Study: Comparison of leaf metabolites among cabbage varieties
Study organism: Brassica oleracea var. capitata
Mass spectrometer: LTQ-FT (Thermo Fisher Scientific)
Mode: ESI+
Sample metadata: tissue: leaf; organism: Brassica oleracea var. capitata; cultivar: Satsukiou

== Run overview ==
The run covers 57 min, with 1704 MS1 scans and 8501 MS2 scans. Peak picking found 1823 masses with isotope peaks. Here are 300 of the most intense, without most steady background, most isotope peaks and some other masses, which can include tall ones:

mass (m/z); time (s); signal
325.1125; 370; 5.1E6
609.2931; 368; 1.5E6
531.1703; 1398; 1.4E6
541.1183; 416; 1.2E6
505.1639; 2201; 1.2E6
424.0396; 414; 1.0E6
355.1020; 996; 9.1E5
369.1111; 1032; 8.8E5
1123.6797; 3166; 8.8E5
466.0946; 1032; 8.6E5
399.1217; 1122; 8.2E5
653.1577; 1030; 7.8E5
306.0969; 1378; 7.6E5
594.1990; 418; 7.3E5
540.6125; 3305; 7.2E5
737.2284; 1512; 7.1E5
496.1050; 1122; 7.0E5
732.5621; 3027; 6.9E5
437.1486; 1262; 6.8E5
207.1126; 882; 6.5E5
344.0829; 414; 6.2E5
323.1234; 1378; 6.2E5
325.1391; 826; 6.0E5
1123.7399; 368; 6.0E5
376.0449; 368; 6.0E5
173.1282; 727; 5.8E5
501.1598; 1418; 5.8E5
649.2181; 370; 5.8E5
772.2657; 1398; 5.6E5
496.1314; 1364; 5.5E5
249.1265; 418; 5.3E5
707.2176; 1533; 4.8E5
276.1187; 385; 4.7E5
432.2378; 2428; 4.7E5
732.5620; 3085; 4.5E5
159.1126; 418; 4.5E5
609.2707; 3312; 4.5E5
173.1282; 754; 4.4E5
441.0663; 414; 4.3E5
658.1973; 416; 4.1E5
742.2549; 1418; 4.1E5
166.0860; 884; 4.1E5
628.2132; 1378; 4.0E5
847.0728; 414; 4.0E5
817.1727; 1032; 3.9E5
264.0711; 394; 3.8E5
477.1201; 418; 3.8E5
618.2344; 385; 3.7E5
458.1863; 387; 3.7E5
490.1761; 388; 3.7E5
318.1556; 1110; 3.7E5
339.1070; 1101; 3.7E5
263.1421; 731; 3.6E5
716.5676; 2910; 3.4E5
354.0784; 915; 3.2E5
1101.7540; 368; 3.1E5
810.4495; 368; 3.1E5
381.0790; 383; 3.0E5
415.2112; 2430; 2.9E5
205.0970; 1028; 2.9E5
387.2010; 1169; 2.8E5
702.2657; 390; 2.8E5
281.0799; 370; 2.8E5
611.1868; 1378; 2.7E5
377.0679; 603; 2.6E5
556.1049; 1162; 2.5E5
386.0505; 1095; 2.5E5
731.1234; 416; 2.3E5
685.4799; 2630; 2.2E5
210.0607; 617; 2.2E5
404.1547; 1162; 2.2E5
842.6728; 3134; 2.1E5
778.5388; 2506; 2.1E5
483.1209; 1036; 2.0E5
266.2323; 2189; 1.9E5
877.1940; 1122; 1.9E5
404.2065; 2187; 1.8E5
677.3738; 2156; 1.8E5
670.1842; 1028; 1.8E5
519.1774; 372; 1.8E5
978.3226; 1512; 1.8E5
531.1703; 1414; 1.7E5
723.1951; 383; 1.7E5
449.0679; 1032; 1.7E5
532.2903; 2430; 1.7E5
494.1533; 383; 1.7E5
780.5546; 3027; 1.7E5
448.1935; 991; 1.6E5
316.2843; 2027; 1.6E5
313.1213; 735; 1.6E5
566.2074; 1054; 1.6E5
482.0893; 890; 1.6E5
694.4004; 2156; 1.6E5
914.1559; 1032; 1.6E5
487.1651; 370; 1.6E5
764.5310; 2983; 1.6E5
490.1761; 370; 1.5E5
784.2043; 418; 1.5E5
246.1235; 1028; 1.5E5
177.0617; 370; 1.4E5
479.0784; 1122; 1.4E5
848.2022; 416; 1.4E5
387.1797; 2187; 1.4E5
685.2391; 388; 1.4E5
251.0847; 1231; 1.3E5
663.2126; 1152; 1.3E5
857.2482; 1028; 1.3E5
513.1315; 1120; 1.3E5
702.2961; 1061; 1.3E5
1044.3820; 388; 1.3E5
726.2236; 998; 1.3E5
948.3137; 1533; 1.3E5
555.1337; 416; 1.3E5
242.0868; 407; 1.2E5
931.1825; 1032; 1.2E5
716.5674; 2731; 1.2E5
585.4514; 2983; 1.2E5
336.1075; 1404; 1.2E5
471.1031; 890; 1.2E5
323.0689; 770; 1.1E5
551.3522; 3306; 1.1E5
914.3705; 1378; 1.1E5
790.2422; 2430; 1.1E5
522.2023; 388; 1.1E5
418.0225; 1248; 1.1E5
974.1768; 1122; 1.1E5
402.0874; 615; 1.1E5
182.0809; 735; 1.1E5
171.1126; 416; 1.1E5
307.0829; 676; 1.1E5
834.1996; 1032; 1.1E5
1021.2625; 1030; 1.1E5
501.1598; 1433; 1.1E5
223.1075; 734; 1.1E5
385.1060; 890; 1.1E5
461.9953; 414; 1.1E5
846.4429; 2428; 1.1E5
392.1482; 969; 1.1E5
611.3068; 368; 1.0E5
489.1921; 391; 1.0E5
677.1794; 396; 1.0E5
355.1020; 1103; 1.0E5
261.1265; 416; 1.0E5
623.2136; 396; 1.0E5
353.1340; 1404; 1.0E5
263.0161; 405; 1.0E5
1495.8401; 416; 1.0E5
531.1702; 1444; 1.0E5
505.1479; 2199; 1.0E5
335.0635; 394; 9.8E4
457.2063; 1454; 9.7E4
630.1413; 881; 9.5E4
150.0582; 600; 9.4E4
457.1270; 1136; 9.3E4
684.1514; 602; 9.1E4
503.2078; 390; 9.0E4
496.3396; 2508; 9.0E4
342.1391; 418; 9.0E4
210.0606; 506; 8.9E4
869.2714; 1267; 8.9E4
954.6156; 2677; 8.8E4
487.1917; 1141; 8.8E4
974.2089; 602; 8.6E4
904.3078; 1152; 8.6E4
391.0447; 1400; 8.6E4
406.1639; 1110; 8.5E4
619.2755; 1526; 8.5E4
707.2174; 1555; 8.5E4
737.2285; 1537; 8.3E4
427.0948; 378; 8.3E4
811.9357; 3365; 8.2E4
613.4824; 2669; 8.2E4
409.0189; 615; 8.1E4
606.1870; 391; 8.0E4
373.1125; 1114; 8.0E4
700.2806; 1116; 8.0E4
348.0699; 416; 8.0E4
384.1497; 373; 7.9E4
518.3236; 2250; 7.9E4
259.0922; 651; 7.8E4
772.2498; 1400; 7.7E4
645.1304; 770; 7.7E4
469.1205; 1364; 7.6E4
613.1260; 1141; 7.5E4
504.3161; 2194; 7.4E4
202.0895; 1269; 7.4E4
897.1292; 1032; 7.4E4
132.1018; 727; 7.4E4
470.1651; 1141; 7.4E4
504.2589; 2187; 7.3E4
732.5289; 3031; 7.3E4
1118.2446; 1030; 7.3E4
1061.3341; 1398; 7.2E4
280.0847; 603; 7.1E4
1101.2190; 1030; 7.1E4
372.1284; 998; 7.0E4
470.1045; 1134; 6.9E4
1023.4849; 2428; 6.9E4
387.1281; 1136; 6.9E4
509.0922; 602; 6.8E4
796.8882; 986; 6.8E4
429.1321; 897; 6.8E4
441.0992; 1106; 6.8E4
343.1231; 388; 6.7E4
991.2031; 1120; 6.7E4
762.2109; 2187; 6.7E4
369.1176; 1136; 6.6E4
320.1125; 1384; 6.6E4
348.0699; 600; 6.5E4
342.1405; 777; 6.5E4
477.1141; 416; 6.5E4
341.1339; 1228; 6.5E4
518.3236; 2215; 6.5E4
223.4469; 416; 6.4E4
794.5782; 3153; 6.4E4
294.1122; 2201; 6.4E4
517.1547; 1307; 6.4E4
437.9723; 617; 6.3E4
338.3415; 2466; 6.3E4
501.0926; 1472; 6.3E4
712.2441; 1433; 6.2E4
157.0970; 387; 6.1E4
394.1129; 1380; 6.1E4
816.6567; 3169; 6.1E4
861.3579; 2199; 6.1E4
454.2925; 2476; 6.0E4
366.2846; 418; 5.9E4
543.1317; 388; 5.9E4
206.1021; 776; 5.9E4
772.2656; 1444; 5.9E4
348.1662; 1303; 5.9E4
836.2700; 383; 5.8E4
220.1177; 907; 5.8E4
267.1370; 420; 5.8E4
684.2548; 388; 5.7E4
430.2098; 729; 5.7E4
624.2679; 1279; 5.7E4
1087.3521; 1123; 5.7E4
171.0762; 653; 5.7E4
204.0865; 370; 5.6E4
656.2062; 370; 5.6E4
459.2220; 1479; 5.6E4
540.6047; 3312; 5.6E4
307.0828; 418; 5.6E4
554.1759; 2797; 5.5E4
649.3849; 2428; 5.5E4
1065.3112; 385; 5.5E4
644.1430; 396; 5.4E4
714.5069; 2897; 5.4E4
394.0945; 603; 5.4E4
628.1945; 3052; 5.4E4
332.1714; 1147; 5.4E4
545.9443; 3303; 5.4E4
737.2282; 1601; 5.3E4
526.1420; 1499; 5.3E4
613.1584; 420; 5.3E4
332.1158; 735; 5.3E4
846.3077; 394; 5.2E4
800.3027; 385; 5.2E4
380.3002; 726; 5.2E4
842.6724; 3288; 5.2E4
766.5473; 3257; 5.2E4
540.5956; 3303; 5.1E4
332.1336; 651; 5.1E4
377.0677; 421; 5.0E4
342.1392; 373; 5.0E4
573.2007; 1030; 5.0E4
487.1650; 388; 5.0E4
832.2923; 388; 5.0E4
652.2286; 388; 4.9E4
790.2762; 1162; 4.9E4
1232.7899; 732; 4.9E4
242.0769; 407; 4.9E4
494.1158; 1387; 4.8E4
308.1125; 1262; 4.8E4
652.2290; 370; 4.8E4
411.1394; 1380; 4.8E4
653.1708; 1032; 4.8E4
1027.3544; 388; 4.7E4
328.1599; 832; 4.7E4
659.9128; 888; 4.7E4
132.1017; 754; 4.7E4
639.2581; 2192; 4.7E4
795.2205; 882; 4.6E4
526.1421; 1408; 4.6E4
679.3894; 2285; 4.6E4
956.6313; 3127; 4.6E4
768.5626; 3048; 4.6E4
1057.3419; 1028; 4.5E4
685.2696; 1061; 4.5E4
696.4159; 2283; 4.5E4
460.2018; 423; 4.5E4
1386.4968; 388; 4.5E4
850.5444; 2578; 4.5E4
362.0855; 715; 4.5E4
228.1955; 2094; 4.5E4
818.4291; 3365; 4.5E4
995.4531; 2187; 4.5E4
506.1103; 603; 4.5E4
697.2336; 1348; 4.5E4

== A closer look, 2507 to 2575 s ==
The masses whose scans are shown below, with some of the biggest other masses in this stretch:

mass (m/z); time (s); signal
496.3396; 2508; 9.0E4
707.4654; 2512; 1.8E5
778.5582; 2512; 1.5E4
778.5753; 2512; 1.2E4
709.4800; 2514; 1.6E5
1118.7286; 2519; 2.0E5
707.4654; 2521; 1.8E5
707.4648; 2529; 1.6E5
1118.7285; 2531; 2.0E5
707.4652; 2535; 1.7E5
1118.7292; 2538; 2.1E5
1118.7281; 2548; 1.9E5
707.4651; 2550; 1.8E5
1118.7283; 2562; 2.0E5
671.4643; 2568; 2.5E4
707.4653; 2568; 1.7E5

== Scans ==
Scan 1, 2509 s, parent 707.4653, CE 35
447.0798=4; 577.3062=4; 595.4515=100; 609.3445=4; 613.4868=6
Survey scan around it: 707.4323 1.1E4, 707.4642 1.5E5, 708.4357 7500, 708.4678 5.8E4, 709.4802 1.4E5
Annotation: Tentatively the lipid PA 35:3 (C38H69O8P, [M+Na]+). Another ion of the same compound would help confirm this.

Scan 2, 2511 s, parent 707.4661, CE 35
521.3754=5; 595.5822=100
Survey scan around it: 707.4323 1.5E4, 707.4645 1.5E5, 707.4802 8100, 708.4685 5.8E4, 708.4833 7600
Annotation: Tentative composition C38H69NaO8P+. Another ion of the same compound would help confirm this. Much of the strong signal is not assigned to this ion.

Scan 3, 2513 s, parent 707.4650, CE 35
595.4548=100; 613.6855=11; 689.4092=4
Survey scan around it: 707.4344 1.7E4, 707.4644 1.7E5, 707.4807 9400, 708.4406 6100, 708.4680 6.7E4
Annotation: Tentative composition C38H69NaO8P+. Another ion of the same compound would help confirm this.

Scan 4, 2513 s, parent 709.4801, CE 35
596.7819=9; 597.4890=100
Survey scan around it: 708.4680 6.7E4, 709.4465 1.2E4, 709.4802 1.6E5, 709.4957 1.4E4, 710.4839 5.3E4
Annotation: Tentative composition C40H70O8P+.
Annotated peaks: m/z 597.4890 C39H65O4+
Possible structures for C40H69O8P [M+H]+ (probability): CCC=CCC=CCC=CCC=CCCCCCCCCC(=O)OC(COC(=O)CCCCCCCC=CCCCC)COP(=O)(O)OC, p=16% | CCC=CCC=CCC=CCCCCCCCCCC(=O)OC(COC(=O)CCCCCCCC=CCC=CCCC)COP(=O)(O)OC, p=7% | CCC=CCC=CCC=CCCCCCC(=O)OC(COC(=O)CCCCCCCCCC=CCC=CCCCCC)COP(=O)(O)OC, p=6% | CCC=CCC=CCC=CCCCCCCCC(=O)OC(COC(=O)CCCCCCCC=CCC=CCCCCC)COP(=O)(O)OC, p=6% | CCC=CCC=CCC=CCC=CCCCCCCC(=O)OC(COC(=O)CCCCCCCC=CCCCCCC)COP(=O)(O)OC, p=5% | none of these, p=60%

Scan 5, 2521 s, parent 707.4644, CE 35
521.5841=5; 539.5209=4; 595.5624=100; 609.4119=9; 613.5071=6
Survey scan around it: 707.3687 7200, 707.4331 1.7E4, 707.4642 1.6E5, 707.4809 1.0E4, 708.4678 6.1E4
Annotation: Tentative composition C38H69NaO8P+. Another ion of the same compound would help confirm this. Much of the strong signal is not assigned to this ion.

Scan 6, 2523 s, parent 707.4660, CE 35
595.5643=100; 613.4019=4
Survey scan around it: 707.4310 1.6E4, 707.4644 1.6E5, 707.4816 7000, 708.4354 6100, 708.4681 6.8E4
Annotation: Tentative composition C38H69NaO8P+. Another ion of the same compound would help confirm this. Much of the strong signal is not assigned to this ion.

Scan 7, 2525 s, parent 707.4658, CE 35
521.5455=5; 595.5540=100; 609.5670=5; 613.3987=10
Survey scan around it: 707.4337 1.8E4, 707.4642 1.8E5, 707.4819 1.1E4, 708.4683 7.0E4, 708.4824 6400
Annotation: Tentative composition C38H69NaO8P+. Another ion of the same compound would help confirm this. Much of the strong signal is not assigned to this ion.

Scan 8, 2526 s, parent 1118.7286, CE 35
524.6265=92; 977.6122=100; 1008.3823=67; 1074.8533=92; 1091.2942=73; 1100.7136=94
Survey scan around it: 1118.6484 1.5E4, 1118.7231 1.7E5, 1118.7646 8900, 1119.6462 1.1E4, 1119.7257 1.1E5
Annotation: Tentative composition C60H96N9O11+. Another ion of the same compound would help confirm this. Much of the strong signal is not assigned to this ion.

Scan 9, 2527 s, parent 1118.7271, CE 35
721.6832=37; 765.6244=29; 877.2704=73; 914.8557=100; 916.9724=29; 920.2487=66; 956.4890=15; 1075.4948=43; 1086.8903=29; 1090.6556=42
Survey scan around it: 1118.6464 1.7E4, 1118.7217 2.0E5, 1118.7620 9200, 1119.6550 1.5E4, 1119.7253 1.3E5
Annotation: Tentative composition C60H96N9O11+. Another ion of the same compound would help confirm this. Much of the strong signal is not assigned to this ion.

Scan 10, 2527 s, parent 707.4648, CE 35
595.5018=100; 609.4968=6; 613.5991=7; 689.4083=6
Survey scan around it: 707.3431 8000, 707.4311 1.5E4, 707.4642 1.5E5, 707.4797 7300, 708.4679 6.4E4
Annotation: Tentative composition C38H69NaO8P+. Another ion of the same compound would help confirm this. Much of the strong signal is not assigned to this ion.

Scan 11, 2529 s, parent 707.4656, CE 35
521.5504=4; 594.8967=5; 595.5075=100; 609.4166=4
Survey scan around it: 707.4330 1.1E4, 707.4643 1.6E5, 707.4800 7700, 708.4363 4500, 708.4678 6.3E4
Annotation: Tentative composition C38H69NaO8P+. Another ion of the same compound would help confirm this. Much of the strong signal is not assigned to this ion.

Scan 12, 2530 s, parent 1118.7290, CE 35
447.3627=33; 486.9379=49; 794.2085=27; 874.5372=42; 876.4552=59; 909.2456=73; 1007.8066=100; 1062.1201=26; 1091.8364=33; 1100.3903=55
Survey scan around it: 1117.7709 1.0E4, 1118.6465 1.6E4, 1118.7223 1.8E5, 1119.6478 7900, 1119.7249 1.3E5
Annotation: Tentative composition C60H96N9O11+. Another ion of the same compound would help confirm this. Much of the strong signal is not assigned to this ion.

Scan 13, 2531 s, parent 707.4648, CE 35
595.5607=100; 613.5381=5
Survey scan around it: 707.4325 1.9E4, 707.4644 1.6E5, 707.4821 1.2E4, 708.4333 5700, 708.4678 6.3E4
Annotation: Tentative composition C38H69NaO8P+. Another ion of the same compound would help confirm this. Much of the strong signal is not assigned to this ion.

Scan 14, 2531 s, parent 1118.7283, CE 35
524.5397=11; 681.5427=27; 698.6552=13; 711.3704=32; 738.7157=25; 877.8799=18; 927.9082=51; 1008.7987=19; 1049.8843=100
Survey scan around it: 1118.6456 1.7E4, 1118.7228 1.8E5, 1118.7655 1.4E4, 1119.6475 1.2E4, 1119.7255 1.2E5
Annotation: Tentative composition C60H96N9O11+. Another ion of the same compound would help confirm this. Much of the strong signal is not assigned to this ion.

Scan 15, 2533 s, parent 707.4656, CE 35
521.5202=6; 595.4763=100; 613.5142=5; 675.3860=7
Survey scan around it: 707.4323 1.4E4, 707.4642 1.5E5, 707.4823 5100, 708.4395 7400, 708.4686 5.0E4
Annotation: Tentative composition C38H69NaO8P+. Another ion of the same compound would help confirm this. Much of the strong signal is not assigned to this ion.

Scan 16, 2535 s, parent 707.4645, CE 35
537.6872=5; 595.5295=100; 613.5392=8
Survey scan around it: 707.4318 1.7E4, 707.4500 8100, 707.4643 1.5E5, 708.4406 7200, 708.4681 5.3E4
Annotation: Tentative composition C38H69NaO8P+. Another ion of the same compound would help confirm this. Much of the strong signal is not assigned to this ion.

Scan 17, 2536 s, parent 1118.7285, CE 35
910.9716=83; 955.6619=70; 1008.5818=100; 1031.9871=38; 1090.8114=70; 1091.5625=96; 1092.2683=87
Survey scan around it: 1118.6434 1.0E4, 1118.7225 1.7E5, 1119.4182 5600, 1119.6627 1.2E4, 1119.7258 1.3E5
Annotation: Tentative composition C60H96N9O11+. Another ion of the same compound would help confirm this. Much of the strong signal is not assigned to this ion.

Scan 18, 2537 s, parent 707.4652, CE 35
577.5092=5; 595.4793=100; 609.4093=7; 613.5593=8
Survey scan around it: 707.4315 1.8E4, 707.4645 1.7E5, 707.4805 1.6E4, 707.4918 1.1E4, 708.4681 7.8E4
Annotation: Tentative composition C38H69NaO8P+. Another ion of the same compound would help confirm this.

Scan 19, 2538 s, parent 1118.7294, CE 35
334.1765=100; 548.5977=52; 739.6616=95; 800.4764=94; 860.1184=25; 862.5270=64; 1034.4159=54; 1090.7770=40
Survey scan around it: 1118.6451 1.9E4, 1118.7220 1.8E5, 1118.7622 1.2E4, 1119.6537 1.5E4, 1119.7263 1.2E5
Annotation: Tentative composition C60H96N9O11+. Another ion of the same compound would help confirm this.

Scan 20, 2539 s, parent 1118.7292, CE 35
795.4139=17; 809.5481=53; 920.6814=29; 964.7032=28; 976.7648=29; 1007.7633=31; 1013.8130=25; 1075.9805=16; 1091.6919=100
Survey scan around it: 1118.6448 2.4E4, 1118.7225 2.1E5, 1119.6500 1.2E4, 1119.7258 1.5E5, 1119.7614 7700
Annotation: Tentative composition C60H96N9O11+. Another ion of the same compound would help confirm this.
Annotated peaks: m/z 795.4139 C42H59N4O11+

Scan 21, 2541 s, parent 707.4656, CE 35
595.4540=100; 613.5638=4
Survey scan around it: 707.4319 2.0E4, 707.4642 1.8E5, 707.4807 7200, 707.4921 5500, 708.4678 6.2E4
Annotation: Tentative composition C38H69NaO8P+. Another ion of the same compound would help confirm this.

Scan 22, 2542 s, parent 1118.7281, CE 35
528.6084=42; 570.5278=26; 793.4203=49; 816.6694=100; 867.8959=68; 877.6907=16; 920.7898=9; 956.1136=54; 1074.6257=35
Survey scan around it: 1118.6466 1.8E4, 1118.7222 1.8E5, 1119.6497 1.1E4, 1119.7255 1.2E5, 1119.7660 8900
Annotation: Tentative composition C60H96N9O11+. Another ion of the same compound would help confirm this. Much of the strong signal is not assigned to this ion.

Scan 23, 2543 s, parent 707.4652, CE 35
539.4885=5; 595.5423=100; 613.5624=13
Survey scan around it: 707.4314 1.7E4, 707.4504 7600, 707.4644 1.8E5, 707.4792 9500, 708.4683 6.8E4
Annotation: Tentative composition C38H69NaO8P+. Another ion of the same compound would help confirm this. Much of the strong signal is not assigned to this ion.

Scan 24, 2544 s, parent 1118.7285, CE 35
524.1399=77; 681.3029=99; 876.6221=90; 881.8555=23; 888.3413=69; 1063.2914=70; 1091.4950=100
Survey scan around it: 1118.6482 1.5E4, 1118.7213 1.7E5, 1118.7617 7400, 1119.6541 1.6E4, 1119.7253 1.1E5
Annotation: Tentative composition C60H96N9O11+. Another ion of the same compound would help confirm this. Much of the strong signal is not assigned to this ion.

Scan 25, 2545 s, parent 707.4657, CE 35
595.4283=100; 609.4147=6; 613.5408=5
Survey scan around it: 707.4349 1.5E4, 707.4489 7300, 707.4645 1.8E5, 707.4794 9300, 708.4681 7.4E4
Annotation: Tentatively the lipid PA 35:3 (C38H69O8P, [M+Na]+). Another ion of the same compound would help confirm this.

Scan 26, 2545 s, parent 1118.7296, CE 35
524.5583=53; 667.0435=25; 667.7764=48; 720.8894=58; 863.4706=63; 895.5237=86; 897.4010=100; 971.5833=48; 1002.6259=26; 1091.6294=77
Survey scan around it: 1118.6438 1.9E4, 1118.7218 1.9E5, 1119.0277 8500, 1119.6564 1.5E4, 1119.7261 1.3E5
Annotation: Tentative composition C60H96N9O11+. Another ion of the same compound would help confirm this. Much of the strong signal is not assigned to this ion.

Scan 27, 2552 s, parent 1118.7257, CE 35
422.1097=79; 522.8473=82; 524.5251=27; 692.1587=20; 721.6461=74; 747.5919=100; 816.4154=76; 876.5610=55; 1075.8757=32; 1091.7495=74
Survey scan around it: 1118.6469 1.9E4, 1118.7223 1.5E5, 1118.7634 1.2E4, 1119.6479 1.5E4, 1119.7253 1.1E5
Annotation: Tentatively Aureobasidin A, CCC(C)C1NC(=O)C2CCCN2C(=O)C(Cc2ccccc2)N(C)C(=O)C(Cc2ccccc2)NC(=O)C(C(C)C)N(C)C(=O)C(C(C)CC)OC(=O)C(C(C)(C)O)N(C)C(=O)C(CC(C)C)NC(=O)C(C(C)C)N(C)C1=O or a related isomer (C60H92N8O11, [M+NH4]+). Another ion of the same compound would help confirm this.
Annotated peaks: m/z 816.4154 C44H58N5O10+

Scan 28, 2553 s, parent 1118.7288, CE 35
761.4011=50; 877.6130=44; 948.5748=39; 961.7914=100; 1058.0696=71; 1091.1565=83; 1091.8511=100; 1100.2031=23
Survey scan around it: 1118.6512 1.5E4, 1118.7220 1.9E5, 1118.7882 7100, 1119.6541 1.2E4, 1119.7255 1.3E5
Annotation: Tentative composition C60H96N9O11+. Another ion of the same compound would help confirm this. Much of the strong signal is not assigned to this ion.

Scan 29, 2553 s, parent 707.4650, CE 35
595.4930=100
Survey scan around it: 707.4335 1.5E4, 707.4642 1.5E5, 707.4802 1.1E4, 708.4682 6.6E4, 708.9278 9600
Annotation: Tentative composition C38H69NaO8P+. Another ion of the same compound would help confirm this.

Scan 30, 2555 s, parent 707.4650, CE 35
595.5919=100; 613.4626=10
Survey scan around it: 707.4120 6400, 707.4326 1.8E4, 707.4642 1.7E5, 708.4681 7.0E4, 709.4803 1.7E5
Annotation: Tentative composition C38H69NaO8P+. Another ion of the same compound would help confirm this. Much of the strong signal is not assigned to this ion.

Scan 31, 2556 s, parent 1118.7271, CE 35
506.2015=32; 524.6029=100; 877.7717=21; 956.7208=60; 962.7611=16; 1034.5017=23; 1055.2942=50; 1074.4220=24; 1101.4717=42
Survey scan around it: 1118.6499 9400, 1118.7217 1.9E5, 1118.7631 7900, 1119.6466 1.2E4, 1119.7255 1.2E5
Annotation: Tentative composition C60H96N9O11+. Another ion of the same compound would help confirm this. Much of the strong signal is not assigned to this ion.

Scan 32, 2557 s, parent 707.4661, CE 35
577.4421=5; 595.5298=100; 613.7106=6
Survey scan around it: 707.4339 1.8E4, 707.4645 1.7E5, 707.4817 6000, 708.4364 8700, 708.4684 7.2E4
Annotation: Tentative composition C38H69NaO8P+. Another ion of the same compound would help confirm this. Much of the strong signal is not assigned to this ion.

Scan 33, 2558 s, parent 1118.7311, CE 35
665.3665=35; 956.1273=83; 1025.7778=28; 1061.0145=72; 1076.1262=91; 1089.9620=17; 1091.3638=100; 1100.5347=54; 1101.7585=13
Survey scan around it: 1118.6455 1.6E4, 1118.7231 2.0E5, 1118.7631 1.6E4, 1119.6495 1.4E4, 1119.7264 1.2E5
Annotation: Tentative composition C60H96N9O11+. Another ion of the same compound would help confirm this. Much of the strong signal is not assigned to this ion.

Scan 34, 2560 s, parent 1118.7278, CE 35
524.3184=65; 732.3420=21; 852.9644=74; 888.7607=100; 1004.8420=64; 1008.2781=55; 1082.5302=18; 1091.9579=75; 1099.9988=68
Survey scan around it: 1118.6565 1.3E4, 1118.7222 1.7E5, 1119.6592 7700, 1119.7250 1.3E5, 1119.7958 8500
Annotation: Tentative composition C60H96N9O11+. Another ion of the same compound would help confirm this. Much of the strong signal is not assigned to this ion.

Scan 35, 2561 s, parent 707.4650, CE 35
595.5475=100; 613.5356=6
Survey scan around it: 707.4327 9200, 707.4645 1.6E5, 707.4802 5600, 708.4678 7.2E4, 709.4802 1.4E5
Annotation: Tentative composition C38H69NaO8P+. Another ion of the same compound would help confirm this. Much of the strong signal is not assigned to this ion.

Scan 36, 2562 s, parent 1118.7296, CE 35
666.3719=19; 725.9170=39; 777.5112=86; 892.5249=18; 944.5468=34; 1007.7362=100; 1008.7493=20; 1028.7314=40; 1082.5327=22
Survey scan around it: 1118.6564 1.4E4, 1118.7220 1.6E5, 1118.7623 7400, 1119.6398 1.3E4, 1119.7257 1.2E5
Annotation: Tentative composition C60H96N9O11+. Another ion of the same compound would help confirm this.
Annotated peaks: m/z 1028.7314 C58H94N9O7+

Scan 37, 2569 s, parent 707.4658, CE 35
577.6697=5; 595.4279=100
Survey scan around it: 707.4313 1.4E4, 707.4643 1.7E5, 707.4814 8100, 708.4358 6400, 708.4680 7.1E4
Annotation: Tentatively the lipid PA 35:3 (C38H69O8P, [M+Na]+). Another ion of the same compound would help confirm this.

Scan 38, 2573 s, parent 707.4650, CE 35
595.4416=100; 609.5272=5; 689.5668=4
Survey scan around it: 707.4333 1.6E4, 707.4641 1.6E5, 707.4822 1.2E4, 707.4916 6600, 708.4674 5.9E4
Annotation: Tentatively the lipid PA 35:3 (C38H69O8P, [M+Na]+). Another ion of the same compound would help confirm this.

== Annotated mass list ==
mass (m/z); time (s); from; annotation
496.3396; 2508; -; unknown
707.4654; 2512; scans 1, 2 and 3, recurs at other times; tentatively PA 35:3, C38H69O8P [M+Na]+ (perhaps background, or a peak's tail)
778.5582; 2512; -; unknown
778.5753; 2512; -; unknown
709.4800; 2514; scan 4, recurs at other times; tentatively C40H70O8P+ (perhaps background, or a peak's tail)
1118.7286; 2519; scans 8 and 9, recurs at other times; tentatively C60H96N9O11+ (the spectrum may be mixed) (perhaps background, or a peak's tail)
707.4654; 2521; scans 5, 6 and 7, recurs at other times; tentatively C38H69NaO8P+ (the spectrum may be mixed) (perhaps background, or a peak's tail)
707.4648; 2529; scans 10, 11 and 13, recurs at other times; tentatively C38H69NaO8P+ (the spectrum may be mixed) (perhaps background, or a peak's tail)
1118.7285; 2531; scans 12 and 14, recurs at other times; tentatively C60H96N9O11+ (the spectrum may be mixed) (perhaps background, or a peak's tail)
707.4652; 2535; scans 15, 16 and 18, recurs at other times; tentatively C38H69NaO8P+ (the spectrum may be mixed) (perhaps background, or a peak's tail)
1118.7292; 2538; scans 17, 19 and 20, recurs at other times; tentatively C60H96N9O11+ (the spectrum may be mixed) (perhaps background, or a peak's tail)
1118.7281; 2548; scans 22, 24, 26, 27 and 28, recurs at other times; tentatively Aureobasidin A or an isomer, C60H92N8O11 [M+NH4]+ (perhaps background, or a peak's tail)
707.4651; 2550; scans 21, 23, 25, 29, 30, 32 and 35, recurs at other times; tentatively PA 35:3, C38H69O8P [M+Na]+ (perhaps background, or a peak's tail)
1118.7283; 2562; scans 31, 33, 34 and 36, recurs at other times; tentatively C60H96N9O11+ (the spectrum may be mixed) (perhaps background, or a peak's tail)
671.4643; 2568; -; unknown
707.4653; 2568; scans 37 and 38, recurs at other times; tentatively PA 35:3, C38H69O8P [M+Na]+ (perhaps background, or a peak's tail)